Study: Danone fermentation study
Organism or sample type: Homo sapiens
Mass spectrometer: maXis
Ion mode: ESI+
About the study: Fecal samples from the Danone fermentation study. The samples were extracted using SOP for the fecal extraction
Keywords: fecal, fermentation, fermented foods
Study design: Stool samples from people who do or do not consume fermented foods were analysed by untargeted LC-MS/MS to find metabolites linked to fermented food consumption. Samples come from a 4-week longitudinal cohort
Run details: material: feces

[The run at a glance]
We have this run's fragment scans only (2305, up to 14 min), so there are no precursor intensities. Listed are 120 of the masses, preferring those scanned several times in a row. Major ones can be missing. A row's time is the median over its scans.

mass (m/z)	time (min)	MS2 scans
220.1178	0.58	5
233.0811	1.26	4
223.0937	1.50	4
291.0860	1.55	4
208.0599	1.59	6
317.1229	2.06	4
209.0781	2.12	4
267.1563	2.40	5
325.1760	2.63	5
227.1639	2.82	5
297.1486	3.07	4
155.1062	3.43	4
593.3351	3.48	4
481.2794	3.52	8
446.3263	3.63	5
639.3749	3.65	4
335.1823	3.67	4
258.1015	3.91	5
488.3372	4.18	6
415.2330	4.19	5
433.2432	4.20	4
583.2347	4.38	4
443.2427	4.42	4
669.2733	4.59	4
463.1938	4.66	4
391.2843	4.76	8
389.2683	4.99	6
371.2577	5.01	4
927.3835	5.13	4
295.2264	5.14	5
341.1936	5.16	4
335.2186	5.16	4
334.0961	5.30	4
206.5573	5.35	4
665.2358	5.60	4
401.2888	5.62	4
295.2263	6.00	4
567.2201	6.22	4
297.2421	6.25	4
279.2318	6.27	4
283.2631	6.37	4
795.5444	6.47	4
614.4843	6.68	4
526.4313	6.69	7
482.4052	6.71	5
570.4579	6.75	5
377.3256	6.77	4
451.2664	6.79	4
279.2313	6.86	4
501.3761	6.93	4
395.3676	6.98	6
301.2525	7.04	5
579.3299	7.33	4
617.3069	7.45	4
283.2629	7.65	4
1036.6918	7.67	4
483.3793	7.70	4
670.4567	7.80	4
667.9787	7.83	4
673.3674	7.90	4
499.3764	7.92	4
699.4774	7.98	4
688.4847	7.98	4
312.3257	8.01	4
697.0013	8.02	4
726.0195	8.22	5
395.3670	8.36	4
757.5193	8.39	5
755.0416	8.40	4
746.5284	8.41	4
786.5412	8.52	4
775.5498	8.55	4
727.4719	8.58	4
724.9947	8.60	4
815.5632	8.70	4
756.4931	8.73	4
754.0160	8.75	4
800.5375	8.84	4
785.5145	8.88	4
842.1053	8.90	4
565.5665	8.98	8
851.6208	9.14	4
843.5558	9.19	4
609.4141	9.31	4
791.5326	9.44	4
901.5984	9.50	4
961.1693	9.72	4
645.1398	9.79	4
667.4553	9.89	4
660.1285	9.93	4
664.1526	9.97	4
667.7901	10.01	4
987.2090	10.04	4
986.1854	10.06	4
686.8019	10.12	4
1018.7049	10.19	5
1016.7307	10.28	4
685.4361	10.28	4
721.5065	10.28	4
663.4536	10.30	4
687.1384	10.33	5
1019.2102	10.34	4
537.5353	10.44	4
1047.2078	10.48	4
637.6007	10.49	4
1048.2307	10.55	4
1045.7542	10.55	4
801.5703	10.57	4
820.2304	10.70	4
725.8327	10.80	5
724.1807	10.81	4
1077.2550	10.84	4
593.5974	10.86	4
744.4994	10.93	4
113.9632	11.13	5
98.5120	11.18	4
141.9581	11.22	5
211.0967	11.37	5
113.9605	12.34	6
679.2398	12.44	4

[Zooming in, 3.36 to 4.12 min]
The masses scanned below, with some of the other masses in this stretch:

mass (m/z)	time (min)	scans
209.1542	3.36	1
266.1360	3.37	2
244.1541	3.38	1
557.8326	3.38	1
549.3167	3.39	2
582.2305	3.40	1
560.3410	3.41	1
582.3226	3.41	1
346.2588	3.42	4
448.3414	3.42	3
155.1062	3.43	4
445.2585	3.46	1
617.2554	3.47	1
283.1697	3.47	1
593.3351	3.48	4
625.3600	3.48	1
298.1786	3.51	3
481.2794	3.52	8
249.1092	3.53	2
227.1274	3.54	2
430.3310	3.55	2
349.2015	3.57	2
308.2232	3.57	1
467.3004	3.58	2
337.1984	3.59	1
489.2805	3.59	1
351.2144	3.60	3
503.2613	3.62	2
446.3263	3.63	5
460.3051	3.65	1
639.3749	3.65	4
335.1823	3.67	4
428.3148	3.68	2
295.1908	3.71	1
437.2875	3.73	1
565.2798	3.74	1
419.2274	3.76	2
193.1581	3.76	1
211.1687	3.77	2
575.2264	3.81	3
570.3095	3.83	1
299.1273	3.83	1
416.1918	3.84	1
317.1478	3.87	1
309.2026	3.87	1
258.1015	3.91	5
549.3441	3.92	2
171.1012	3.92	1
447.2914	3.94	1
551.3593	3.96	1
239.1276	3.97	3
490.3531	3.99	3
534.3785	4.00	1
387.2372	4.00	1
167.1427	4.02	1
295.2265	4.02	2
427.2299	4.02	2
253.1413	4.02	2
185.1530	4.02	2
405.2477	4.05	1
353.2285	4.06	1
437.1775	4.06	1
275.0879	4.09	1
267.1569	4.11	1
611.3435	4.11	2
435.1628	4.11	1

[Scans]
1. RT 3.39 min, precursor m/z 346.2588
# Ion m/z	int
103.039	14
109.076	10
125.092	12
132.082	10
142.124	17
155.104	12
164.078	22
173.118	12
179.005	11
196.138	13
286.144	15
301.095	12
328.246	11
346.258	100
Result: Ion formula probably C18H36NO5+. This scan alone may not settle the call.

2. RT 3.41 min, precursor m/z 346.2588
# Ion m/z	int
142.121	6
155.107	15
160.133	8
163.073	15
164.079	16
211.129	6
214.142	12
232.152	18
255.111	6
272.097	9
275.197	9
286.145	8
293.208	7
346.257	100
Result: Ion formula probably C18H36NO5+. This scan alone may not settle the call.

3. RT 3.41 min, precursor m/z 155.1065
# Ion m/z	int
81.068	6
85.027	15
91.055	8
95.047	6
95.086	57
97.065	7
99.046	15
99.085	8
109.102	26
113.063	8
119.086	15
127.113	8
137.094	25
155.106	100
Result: Composition C9H15O2+; not identified further. This scan alone may not settle the call.

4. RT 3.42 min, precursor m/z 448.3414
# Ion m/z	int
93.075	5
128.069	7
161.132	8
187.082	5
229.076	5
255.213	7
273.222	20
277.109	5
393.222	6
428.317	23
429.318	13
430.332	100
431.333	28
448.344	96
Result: Composition C27H46NO4+; not identified further. This scan alone may not settle the call.
Annotated peaks:
  128.069 = C6H10NO2+
  161.132 = C12H17+
  273.222 = C19H29O+
  430.332 = C27H44NO3+ (H2O lost)
  448.344 = precursor

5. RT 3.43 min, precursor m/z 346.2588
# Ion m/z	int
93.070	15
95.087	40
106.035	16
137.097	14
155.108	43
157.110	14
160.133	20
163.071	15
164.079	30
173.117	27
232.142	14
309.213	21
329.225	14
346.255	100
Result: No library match. No formula scored well. By mass alone: 173.117 C9H17O3+, 160.133 C8H18NO2+, 93.070 C7H9+.

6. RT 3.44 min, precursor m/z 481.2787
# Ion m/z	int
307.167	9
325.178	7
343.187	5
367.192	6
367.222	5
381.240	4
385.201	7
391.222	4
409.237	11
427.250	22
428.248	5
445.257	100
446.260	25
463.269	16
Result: Ion formula probably C26H41O8+.
Annotated peaks:
  381.240 = C25H33O3+
  385.201 = C23H29O5+
  409.237 = C26H33O4+
  445.257 = C26H37O6+ (2 H2O lost)
  463.269 = C26H39O7+ (H2O lost)

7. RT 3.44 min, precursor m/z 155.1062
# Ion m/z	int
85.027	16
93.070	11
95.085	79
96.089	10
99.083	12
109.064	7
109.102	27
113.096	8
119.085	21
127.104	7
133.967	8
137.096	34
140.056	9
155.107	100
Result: C9H15O2+; most likely C9H14O2 as [M+H]+. No structure assigned. This scan alone may not settle the call.
Annotated peaks:
  85.027 = C4H5O2+ (C5H10 lost)
  93.070 = C7H9+ (C2H6O2 lost)
  95.085 = C7H11+ (C2H4O2 lost)
  109.064 = C7H9O+ (C2H6O lost)
  113.096 = C7H13O+ (C2H2O lost)
  119.085 = C9H11+ (2 H2O lost)
  137.096 = C9H13O+ (H2O lost)
  155.107 = precursor
Structure candidates for C9H14O2 [M+H]+, most likely first:
  5-pent-1-enyloxolan-2-one, CCCC=CC1CCC(=O)O1: 0.13
  5-(3-methylbut-1-enyl)oxolan-2-one, CC(C)C=CC1CCC(=O)O1: 0.04
  not listed: 0.83

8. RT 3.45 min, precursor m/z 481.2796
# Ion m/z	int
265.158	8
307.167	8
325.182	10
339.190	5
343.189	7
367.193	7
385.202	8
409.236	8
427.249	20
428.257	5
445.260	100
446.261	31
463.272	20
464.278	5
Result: Ion formula probably C26H41O8+.
Annotated peaks:
  385.202 = C23H29O5+
  409.236 = C26H33O4+
  427.249 = C26H35O5+ (3 H2O lost)
  445.260 = C26H37O6+ (2 H2O lost)

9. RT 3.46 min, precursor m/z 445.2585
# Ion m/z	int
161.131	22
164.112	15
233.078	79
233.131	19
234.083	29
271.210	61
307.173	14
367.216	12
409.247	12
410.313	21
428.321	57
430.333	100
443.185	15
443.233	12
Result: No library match. No formula scored well. By mass alone: 161.131 C12H17+.

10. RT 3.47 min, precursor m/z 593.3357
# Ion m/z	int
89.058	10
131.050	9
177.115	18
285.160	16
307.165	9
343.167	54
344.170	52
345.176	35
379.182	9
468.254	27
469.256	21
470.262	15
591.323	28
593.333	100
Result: C33H45N4O6+; most likely C33H44N4O6 as [M+H]+. No structure assigned. Class: Tetrapyrroles and derivatives. This scan alone may not settle the call.
Annotated peaks:
  177.115 = C11H15NO+•
  285.160 = C17H21N2O2+
  307.165 = C16H23N2O4+
  343.167 = C22H21N3O+•
  344.170 = C14H24N4O6+•
  345.176 = C14H25N4O6+
  468.254 = C31H34NO3+
  470.262 = C26H36N3O5+
  593.333 = precursor
Structure candidates for C33H44N4O6 [M+H]+, most likely first:
  CCC1=C(C)C(=O)NC1CC1=NC(=Cc2[nH]c(CC3NC(=O)C(CC)C3C)c(C)c2CCC(=O)O)C(CCC(=O)O)=C1C (in silico): 0.10
  CCC=C(C)C(Cc1[nH]c(C=C2N=C(CC3NC(=O)C(C)=C3CC)C(C)=C2CCC(=O)O)c(CCC(=O)O)c1C)NC=O: 0.03
  not listed: 0.87

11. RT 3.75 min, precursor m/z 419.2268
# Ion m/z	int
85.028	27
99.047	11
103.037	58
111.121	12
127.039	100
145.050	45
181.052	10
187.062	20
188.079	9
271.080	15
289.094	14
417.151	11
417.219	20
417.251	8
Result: Ion formula probably C20H35O9+.

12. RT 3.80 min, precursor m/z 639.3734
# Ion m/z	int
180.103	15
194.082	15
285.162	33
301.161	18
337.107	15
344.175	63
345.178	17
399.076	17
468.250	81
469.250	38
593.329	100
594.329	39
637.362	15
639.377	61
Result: Ion formula probably C35H51N4O7+. This scan alone may not settle the call.

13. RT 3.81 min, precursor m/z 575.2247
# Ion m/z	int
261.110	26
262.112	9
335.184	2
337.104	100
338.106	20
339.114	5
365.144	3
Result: Ion formula probably C31H36NaO9+.
Annotated peaks:
  261.110 = C13H18NaO4+
  337.104 = C18H18NaO5+

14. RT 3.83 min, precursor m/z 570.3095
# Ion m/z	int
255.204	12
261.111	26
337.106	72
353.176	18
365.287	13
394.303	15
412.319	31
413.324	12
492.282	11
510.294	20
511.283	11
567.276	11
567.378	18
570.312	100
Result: Composition C29H48NO8S+; not identified further. This scan alone may not settle the call.

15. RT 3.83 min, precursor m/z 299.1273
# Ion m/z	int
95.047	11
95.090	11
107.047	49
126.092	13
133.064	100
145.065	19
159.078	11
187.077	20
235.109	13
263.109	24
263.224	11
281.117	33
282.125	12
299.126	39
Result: Tentatively Enterolactone, O=C1OCC(Cc2cccc(O)c2)C1Cc1cccc(O)c1 or a related isomer (C18H18O4, [M+H]+).

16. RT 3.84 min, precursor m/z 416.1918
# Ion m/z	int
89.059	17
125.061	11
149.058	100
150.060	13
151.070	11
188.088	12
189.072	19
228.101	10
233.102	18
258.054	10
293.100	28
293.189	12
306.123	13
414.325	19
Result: Ion formula probably C20H26N5O5+. This scan alone may not settle the call.
Annotated peaks:
  149.058 = C7H7N3O+•
  228.101 = C14H14NO2+
  233.102 = C11H13N4O2+
  293.100 = C13H15N3O5+•
  293.189 = C19H23N3+•
  306.123 = C18H16N3O2+

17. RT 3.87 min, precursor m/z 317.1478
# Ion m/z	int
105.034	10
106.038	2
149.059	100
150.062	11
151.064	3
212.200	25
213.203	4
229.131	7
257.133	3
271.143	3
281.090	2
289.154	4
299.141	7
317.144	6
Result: C17H21N2O4+; most likely C17H20N2O4 as [M+H]+. No structure assigned.
Annotated peaks:
  105.034 = C7H5O+
  149.059 = C9H9O2+
  289.154 = C16H21N2O3+ (CO lost)

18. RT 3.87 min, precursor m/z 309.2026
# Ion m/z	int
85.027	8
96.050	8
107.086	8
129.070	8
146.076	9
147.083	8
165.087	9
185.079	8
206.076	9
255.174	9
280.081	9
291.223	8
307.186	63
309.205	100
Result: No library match. Formula candidates: C13H29N2O6+ 0.15.

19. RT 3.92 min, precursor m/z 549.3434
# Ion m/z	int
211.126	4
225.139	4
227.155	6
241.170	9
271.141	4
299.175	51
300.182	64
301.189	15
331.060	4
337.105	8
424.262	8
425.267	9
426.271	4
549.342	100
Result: C32H45N4O4+; most likely C32H44N4O4 as [M+H]+. No structure assigned. Class: Tetrapyrroles and derivatives. This scan alone may not settle the call.
Annotated peaks:
  225.139 = C15H17N2+
  241.170 = C16H21N2+
  299.175 = C18H23N2O2+
  300.182 = C18H24N2O2+•
  337.105 = C18H15N3O4+•
  424.262 = C30H34NO+
  425.267 = C27H37O4+
  549.342 = precursor

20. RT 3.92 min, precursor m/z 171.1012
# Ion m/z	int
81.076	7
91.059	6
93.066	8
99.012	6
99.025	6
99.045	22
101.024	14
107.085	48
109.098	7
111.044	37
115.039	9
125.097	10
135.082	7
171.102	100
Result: C9H15O3+; most likely C9H14O3 as [M+H]+. No structure assigned.
Annotated peaks:
  99.045 = C5H7O2+ (C4H8O lost)
  101.024 = C4H5O3+ (C5H10 lost)
  107.085 = C8H11+ (CH2O2 + H2O lost)
  111.044 = C6H7O2+ (C3H8O lost)
  115.039 = C5H7O3+ (C4H8 lost)
  171.102 = precursor

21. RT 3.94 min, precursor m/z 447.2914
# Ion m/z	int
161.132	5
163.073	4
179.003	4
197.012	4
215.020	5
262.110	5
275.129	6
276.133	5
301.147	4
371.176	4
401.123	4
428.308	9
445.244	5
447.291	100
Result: Ion formula probably C21H44NaO8+. Another ion of the same compound would help confirm this.

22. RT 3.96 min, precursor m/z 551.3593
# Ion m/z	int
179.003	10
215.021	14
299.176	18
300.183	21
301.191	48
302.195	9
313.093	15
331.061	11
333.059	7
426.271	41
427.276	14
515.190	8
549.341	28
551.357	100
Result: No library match. No formula scored well.

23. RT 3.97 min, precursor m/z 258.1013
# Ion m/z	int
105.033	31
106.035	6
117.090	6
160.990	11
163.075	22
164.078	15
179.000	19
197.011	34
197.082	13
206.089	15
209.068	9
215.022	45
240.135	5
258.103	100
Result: Reads as calcium adduct ion (CaC10H20NO4+).

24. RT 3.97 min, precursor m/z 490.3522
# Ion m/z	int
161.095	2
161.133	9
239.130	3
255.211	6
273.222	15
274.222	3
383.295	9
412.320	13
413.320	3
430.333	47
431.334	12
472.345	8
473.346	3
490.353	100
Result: Composition C29H48NO5+; not identified further. Class: Steroids and steroid derivatives.
Annotated peaks:
  161.095 = C11H13O+
  255.211 = C19H27+
  273.222 = C19H29O+
  383.295 = C26H39O2+
  412.320 = C27H42NO2+ (C2H6O3 lost)
  430.333 = C27H44NO3+ (C2H4O2 lost)
  490.353 = precursor

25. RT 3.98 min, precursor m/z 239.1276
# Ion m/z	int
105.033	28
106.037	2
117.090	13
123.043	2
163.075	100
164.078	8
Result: C13H19O4+; most likely C13H18O4 as [M+H]+. No structure assigned. Class: Benzene and substituted derivatives.
Annotated peaks:
  105.033 = C7H5O+
  117.090 = C6H13O2+
  163.075 = C10H11O2+ (C3H8O2 lost)

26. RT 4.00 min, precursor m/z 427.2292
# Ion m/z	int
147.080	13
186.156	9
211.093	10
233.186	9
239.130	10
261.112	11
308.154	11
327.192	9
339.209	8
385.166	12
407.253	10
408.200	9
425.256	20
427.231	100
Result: Ion formula probably C20H36NaO8+. Another ion of the same compound would help confirm this.

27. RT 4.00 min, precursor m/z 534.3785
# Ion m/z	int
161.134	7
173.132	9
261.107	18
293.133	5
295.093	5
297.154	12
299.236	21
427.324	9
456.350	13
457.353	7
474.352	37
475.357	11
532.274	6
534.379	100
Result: Ion formula probably C31H52NO6+.

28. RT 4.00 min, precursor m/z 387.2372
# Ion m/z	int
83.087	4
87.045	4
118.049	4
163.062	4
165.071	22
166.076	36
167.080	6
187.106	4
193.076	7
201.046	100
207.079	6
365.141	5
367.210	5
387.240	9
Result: Ion formula probably C20H35O7+. This scan alone may not settle the call. Some main peaks are unassigned, so the spectrum may be mixed.

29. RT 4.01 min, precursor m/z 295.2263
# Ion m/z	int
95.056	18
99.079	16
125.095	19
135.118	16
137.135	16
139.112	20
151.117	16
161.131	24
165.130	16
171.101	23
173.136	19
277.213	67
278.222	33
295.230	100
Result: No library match. No formula scored well. By mass alone: 171.101 C9H15O3+, 139.112 C9H15O+.

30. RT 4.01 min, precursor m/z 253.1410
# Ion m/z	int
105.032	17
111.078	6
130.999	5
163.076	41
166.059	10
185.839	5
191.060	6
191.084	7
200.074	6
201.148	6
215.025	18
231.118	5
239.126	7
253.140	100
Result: Ion formula probably C12H22NaO4+. This scan alone may not settle the call.

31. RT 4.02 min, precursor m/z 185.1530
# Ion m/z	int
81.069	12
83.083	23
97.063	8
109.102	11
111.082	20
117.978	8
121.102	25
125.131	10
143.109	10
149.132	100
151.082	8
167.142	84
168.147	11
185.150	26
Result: Tentatively gamma-Undecalactone, CCCCCCCC1CCC(=O)O1 or a related isomer (C11H20O2, [M+H]+).

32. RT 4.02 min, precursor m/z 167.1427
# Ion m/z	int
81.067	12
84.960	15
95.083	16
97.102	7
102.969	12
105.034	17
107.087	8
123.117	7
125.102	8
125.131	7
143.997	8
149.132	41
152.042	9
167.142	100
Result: Composition C11H19O+; not identified further.

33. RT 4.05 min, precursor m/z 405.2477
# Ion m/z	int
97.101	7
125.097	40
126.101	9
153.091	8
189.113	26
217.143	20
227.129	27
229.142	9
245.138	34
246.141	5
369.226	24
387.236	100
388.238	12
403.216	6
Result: Ion formula probably C20H37O8+. This scan alone may not settle the call.
Annotated peaks:
  97.101 = C7H13+
  153.091 = C9H13O2+
  217.143 = C11H21O4+
  229.142 = C12H21O4+
  245.138 = C12H21O5+
  369.226 = C20H33O6+ (2 H2O lost)
  387.236 = C20H35O7+ (H2O lost)

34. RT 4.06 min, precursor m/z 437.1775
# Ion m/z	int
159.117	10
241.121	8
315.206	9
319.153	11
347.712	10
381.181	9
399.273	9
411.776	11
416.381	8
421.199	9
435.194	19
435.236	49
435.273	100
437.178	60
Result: Ion formula probably C20H30NaO9+. This scan alone may not settle the call. Some main peaks are unassigned, so the spectrum may be mixed.

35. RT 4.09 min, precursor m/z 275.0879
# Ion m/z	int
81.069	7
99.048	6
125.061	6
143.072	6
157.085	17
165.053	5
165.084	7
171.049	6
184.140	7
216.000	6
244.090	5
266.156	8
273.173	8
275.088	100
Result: Ion formula probably C13H16NaO5+. Another ion of the same compound would help confirm this.

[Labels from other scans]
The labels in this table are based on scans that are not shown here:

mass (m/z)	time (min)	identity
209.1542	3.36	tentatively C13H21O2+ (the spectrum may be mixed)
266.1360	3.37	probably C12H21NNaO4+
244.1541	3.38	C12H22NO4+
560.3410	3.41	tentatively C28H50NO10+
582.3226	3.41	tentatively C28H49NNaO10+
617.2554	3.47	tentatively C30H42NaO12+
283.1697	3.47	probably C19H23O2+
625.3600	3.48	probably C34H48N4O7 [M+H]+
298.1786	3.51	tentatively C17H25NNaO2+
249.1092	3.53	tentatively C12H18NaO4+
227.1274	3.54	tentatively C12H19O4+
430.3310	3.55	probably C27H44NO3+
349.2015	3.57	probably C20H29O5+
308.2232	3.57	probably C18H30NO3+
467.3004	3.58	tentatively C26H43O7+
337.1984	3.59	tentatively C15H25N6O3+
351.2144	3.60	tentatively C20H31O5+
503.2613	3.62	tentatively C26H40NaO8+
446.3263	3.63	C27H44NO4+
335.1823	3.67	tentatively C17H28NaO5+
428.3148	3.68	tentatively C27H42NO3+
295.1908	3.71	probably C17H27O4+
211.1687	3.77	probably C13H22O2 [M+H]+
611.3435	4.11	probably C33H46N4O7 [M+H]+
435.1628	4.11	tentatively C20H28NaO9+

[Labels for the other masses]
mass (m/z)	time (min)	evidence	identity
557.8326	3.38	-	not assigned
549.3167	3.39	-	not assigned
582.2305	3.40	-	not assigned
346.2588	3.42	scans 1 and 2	tentatively C18H36NO5+
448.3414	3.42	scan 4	probably C27H46NO4+
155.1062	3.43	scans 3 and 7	probably C9H14O2 [M+H]+
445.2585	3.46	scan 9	not assigned
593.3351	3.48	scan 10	probably C33H44N4O6 [M+H]+
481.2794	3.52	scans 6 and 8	tentatively C26H41O8+
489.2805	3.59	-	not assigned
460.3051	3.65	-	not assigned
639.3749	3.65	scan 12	tentatively C35H51N4O7+
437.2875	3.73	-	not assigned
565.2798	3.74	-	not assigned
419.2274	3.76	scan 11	tentatively C20H35O9+
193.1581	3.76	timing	probably [M+H-H2O]+ of the molecule that gives 211.1687 (C13H22O2)
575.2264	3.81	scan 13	tentatively C31H36NaO9+
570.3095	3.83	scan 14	probably C29H48NO8S+
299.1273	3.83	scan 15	tentatively Enterolactone or an isomer, C18H18O4 [M+H]+
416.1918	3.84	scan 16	tentatively C20H26N5O5+
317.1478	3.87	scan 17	probably C17H20N2O4 [M+H]+
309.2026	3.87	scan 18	not assigned
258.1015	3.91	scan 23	probably a calcium adduct ion
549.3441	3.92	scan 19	probably C32H44N4O4 [M+H]+
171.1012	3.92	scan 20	probably C9H14O3 [M+H]+
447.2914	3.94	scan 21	tentatively C21H44NaO8+
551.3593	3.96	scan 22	not assigned
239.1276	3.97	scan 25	probably C13H18O4 [M+H]+
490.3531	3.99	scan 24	C29H48NO5+
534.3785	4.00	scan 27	tentatively C31H52NO6+
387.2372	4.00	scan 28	tentatively C20H35O7+ (the spectrum may be mixed)
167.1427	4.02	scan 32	probably C11H19O+
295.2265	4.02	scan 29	not assigned
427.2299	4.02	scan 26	tentatively C20H36NaO8+
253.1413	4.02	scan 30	tentatively C12H22NaO4+
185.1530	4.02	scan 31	tentatively gamma-Undecalactone or an isomer, C11H20O2 [M+H]+
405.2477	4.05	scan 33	tentatively C20H37O8+
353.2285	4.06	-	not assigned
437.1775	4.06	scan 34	tentatively C20H30NaO9+ (the spectrum may be mixed)
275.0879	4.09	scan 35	tentatively C13H16NaO5+
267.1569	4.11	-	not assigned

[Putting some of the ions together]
- At 3.77 min, 2 masses probably come from one molecule, C13H22O2: 211.1687 [M+H]+ and 193.1581 [M+H-H2O]+.